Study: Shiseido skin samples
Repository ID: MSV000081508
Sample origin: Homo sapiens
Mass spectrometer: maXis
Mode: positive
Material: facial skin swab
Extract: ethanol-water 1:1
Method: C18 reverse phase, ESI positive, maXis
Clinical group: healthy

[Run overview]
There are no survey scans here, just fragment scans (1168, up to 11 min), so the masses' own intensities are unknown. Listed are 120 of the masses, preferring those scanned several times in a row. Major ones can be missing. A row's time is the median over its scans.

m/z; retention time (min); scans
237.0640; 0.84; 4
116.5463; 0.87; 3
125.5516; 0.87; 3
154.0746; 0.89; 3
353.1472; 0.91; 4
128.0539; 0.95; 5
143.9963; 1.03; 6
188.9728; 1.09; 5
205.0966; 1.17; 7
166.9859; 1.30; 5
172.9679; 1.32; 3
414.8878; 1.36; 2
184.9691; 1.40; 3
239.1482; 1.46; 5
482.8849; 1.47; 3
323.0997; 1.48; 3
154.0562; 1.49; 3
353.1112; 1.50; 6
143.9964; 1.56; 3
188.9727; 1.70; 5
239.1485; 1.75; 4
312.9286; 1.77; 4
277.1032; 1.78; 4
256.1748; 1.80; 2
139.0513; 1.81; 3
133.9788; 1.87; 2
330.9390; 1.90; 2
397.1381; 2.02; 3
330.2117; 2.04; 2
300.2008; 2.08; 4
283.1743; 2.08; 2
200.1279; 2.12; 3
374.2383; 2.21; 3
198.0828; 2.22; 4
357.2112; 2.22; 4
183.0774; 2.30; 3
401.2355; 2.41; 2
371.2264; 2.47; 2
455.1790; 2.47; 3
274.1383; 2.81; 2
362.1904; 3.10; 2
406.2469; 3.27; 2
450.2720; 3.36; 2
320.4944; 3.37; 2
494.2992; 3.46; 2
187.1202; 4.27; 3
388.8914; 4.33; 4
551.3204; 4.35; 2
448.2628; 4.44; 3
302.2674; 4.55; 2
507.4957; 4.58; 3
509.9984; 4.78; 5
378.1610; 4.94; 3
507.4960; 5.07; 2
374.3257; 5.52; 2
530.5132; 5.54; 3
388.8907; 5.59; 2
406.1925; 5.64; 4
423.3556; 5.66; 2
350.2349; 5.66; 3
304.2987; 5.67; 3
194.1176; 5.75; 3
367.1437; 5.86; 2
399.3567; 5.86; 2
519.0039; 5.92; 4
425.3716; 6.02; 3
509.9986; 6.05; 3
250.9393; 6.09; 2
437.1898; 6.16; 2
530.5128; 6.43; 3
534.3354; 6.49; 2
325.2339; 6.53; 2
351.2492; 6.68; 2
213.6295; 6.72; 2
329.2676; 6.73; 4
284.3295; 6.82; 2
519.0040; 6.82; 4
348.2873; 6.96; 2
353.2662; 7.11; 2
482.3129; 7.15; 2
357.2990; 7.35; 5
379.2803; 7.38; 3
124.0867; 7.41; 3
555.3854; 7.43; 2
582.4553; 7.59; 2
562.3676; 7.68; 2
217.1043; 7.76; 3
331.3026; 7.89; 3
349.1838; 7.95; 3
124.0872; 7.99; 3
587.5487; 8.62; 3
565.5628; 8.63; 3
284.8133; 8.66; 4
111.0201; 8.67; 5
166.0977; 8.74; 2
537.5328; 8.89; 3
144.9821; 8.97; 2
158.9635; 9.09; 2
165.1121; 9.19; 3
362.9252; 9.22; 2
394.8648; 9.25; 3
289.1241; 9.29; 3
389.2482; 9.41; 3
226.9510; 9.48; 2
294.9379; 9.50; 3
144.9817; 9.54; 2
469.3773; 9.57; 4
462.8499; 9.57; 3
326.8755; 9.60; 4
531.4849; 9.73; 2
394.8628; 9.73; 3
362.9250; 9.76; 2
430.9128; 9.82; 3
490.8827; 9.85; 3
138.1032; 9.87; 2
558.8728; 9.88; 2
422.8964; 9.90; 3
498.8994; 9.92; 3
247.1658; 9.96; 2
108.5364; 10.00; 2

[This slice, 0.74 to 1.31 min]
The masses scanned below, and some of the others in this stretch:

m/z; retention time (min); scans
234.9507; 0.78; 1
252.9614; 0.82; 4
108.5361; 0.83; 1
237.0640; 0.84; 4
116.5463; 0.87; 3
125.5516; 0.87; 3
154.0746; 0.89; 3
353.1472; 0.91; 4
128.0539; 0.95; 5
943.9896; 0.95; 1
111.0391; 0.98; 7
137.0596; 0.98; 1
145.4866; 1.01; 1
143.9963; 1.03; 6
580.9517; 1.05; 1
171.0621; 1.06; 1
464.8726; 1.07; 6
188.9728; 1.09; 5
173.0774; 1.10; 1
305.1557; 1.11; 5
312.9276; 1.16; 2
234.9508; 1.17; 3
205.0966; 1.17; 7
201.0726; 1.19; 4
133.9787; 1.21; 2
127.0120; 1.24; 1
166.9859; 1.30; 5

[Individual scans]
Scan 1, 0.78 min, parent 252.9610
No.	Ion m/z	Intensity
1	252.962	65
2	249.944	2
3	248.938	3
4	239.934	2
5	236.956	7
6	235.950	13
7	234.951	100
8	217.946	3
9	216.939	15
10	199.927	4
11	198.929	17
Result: Reads as inorganic or metal-containing ion.

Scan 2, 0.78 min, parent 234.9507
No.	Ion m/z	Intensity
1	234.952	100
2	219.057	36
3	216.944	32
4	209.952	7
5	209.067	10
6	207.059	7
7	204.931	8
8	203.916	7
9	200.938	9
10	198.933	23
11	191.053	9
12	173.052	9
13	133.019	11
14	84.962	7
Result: Reads as inorganic or metal-containing ion. This scan alone may not settle the call.

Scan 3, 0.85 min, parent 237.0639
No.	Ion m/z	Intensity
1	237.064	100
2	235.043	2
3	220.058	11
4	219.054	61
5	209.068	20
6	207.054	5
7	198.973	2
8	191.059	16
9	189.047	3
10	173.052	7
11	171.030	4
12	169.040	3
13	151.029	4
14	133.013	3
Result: C14H9N2O2+; most likely C14H8N2O2 as [M+H]+. No structure assigned. This scan alone may not settle the call.
Candidates for C14H8N2O2 [M+H]+, with the chance of each: 22% O=c1[nH]c2cc3c4c(cccc4c2[nH]c1=O)C=C3; 9% O=c1ccc2nc(O)cc3c4ccccc4n1c23; 7% O=c1cccc(C#CC#Cc2cccc(=O)[nH]2)[nH]1; 62% none of these
Peak formulas, by exact mass: m/z 237.064 C14H9N2O2+ (precursor); m/z 207.054 C13H7N2O+ (CH2O lost); m/z 191.059 C13H7N2+ (CH2O2 lost)

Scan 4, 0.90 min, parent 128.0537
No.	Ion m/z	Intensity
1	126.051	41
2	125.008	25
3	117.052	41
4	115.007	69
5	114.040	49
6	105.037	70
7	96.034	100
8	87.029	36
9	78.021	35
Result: Tentative composition C6H10NS+. This scan alone may not settle the call. Much of the strong signal is not assigned to this ion.

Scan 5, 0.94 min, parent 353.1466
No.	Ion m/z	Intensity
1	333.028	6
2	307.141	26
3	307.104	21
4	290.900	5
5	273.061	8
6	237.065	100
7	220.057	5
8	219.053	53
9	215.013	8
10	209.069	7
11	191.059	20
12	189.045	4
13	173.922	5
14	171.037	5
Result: Tentative composition C20H21N2O4+.
Peak formulas, by exact mass: m/z 307.141 C19H19N2O2+ (CH2O2 lost); m/z 237.065 C14H9N2O2+; m/z 209.069 C13H9N2O+; m/z 191.059 C13H7N2+

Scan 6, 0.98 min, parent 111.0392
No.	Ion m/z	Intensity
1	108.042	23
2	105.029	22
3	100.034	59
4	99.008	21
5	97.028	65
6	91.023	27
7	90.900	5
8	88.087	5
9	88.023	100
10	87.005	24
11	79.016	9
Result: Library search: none. Formula: undetermined.

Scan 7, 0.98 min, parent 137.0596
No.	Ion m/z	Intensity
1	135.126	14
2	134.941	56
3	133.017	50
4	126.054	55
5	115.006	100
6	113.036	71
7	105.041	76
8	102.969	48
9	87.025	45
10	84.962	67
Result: Composition C8H9O2+; not identified further. This scan alone may not settle the call. Much of the strong signal is not assigned to this ion.

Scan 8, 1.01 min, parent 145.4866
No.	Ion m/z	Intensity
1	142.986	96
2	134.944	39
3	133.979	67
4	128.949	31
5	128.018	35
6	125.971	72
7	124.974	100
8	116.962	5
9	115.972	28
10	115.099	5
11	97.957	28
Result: Reads as inorganic or metal-containing ion.

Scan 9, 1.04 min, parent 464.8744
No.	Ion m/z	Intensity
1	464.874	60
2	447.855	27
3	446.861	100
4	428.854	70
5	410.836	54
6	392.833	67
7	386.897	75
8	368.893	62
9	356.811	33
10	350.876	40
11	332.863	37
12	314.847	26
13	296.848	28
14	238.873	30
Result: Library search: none. Formula: undetermined. Mass differences fit H2O to 446.861, 2 H2O to 428.854.

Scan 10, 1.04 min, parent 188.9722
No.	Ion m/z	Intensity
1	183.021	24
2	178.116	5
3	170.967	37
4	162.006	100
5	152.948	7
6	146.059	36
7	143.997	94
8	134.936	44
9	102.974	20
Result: Reads as inorganic or metal-containing ion. This scan alone may not settle the call.

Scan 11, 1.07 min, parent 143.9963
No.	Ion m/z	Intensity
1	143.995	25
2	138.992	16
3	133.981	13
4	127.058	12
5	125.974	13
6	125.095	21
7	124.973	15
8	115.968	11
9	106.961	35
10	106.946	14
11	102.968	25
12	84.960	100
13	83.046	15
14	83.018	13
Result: Reads as inorganic or metal-containing ion. This scan alone may not settle the call.

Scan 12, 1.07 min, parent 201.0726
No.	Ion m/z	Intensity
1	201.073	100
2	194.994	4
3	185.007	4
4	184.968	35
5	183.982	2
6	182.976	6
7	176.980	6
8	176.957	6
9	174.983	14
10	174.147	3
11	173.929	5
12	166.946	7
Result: Reads as inorganic or metal-containing ion. This scan alone may not settle the call.

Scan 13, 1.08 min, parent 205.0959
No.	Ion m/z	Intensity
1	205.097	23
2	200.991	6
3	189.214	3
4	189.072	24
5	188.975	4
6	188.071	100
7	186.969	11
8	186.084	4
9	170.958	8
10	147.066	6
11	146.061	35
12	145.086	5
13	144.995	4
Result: C11H13N2O2+; most likely C11H12N2O2 as [M+H]+. No structure assigned. This scan alone may not settle the call.
Peak formulas, by exact mass: m/z 205.097 C11H13N2O2+ (precursor); m/z 188.071 C11H10NO2+ (NH3 lost); m/z 146.061 C9H8NO+ (C2H5NO lost)

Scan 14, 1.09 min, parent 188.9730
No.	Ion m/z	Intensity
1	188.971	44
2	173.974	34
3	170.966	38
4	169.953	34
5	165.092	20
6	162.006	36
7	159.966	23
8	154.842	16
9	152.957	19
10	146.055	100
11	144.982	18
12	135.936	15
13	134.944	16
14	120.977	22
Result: Reads as inorganic or metal-containing ion. This scan alone may not settle the call.

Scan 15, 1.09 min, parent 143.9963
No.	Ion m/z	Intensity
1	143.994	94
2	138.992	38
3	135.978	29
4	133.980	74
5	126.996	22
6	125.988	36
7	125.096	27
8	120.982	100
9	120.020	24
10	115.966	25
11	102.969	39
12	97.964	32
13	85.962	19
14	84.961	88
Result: Reads as inorganic or metal-containing ion. This scan alone may not settle the call.

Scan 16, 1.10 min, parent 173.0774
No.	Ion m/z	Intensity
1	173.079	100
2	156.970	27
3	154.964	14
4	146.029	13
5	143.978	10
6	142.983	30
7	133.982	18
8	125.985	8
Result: Tentative composition C6H14NaO4+. Another ion of the same compound would help confirm this. Much of the strong signal is not assigned to this ion.

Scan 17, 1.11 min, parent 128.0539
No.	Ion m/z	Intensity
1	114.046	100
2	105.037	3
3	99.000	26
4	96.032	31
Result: Composition C6H10NS+; not identified further. This scan alone may not settle the call. Much of the strong signal is not assigned to this ion.

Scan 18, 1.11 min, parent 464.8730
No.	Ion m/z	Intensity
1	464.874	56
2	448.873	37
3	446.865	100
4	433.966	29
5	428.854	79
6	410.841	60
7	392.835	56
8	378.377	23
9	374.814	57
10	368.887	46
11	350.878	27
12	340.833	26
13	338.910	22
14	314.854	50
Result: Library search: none. Formula: undetermined. Mass differences fit H2O to 446.865, 2 H2O to 428.854, 3 H2O to 410.841.

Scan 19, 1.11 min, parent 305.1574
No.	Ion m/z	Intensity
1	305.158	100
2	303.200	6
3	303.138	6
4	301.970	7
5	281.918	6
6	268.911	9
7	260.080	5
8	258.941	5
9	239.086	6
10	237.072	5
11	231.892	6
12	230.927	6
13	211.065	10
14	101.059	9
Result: Tentative composition C12H26NaO7+. Another ion of the same compound would help confirm this.

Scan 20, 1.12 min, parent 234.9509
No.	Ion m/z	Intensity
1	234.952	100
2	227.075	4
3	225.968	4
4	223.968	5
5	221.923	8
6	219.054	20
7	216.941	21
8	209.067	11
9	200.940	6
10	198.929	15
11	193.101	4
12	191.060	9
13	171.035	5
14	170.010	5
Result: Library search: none. Formula: undetermined. Mass differences fit H2O to 216.941, 2 H2O to 198.929.

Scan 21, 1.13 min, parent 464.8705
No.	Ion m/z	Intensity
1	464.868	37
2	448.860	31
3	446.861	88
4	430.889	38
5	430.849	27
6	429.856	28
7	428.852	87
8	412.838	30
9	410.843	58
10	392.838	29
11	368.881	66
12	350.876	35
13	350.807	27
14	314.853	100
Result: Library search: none. Formula: undetermined. Mass differences fit H2O to 446.861, 2 H2O to 428.852.

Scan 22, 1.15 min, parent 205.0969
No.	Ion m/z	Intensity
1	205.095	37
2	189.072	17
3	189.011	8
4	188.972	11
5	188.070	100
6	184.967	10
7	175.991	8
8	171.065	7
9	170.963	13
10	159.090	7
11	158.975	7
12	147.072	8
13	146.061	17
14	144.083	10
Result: [M+H]+ of C11H12N2O2, probably Tryptophan, NC(Cc1c[nH]c2ccccc12)C(=O)O. This scan alone may not settle the call.
Candidates for C11H12N2O2 [M+H]+, with the chance of each: 79% Tryptophan, NC(Cc1c[nH]c2ccccc12)C(=O)O; 21% none of these
Peak formulas, by exact mass: m/z 188.070 C11H10NO2+ (NH3 lost); m/z 159.090 C10H11N2+ tryptophan immonium; m/z 146.061 C9H8NO+ (C2H5NO lost)

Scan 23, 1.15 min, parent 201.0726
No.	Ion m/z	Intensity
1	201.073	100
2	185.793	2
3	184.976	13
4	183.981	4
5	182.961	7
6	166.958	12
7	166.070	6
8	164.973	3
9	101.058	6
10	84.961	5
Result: Reads as inorganic or metal-containing ion. This scan alone may not settle the call.

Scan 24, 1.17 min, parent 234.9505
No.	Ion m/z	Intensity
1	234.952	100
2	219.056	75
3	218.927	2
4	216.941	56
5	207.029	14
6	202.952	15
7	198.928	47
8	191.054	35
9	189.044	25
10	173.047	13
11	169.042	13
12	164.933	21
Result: Reads as inorganic or metal-containing ion. This scan alone may not settle the call.

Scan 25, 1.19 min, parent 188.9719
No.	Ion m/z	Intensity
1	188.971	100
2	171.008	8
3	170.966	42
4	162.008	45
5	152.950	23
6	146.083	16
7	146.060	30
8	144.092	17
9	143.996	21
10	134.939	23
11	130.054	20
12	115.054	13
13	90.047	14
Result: Reads as inorganic or metal-containing ion. This scan alone may not settle the call.

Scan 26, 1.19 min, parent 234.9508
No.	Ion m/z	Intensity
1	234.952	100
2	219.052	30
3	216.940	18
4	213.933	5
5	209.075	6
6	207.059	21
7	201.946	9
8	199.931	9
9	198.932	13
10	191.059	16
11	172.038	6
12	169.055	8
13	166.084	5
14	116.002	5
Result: Reads as inorganic or metal-containing ion. This scan alone may not settle the call.

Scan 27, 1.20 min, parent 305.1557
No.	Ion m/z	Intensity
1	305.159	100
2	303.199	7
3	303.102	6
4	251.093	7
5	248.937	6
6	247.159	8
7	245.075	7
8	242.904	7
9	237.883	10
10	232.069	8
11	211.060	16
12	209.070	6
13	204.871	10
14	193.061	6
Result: Tentative composition C12H26NaO7+. Another ion of the same compound would help confirm this.

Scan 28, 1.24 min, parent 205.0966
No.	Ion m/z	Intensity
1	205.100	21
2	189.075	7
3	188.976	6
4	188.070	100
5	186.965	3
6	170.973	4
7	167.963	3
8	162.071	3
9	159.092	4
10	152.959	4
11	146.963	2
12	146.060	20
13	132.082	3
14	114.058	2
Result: C11H13N2O2+; most likely C11H12N2O2 as [M+H]+. No structure assigned. This scan alone may not settle the call.
Candidates for C11H12N2O2 [M+H]+, with the chance of each: 27% Tryptophan, NC(Cc1c[nH]c2ccccc12)C(=O)O; 4% 2-(1H-indol-3-ylmethylamino)acetic acid, O=C(O)CNCc1c[nH]c2ccccc12; 69% none of these
Peak formulas, by exact mass: m/z 188.070 C11H10NO2+ (NH3 lost); m/z 159.092 C10H11N2+ (CH2O2 lost); m/z 146.060 C9H8NO+ (C2H5NO lost)

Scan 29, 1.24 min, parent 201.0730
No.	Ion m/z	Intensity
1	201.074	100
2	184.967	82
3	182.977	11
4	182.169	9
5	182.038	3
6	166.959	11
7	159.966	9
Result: Reads as inorganic or metal-containing ion. This scan alone may not settle the call.

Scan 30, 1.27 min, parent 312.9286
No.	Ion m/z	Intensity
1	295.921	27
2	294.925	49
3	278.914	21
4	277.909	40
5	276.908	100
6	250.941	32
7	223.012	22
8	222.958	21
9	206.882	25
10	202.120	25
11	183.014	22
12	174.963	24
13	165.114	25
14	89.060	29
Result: Reads as inorganic or metal-containing ion. This scan alone may not settle the call.

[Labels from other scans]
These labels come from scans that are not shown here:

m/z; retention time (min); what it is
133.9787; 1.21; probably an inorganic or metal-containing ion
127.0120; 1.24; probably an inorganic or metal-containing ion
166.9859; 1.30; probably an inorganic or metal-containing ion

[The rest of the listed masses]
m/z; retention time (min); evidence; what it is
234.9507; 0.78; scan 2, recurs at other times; probably an inorganic or metal-containing ion (perhaps background, or a peak's tail)
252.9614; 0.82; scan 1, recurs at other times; probably an inorganic or metal-containing ion (perhaps background, or a peak's tail)
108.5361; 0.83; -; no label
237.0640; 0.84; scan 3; probably C14H8N2O2 [M+H]+
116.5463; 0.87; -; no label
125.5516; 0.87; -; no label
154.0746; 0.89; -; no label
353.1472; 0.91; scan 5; tentatively C20H21N2O4+
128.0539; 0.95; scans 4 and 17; tentatively C6H10NS+ (the spectrum may be mixed)
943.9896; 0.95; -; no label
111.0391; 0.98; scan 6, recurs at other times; no label (perhaps background, or a peak's tail)
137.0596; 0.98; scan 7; probably C8H9O2+ (the spectrum may be mixed)
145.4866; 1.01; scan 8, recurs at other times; probably an inorganic or metal-containing ion (perhaps background, or a peak's tail)
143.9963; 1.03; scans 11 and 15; probably an inorganic or metal-containing ion
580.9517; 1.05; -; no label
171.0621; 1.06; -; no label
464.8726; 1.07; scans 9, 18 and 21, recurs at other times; no label (perhaps background, or a peak's tail)
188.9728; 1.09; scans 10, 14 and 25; probably an inorganic or metal-containing ion
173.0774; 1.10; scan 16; tentatively C6H14NaO4+ (the spectrum may be mixed)
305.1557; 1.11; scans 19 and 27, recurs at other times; tentatively C12H26NaO7+ (perhaps background, or a peak's tail)
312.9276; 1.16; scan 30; probably an inorganic or metal-containing ion
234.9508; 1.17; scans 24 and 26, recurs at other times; probably an inorganic or metal-containing ion (perhaps background, or a peak's tail)
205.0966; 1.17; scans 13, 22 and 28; likely Tryptophan, C11H12N2O2 [M+H]+
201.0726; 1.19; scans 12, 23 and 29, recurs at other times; probably an inorganic or metal-containing ion (perhaps background, or a peak's tail)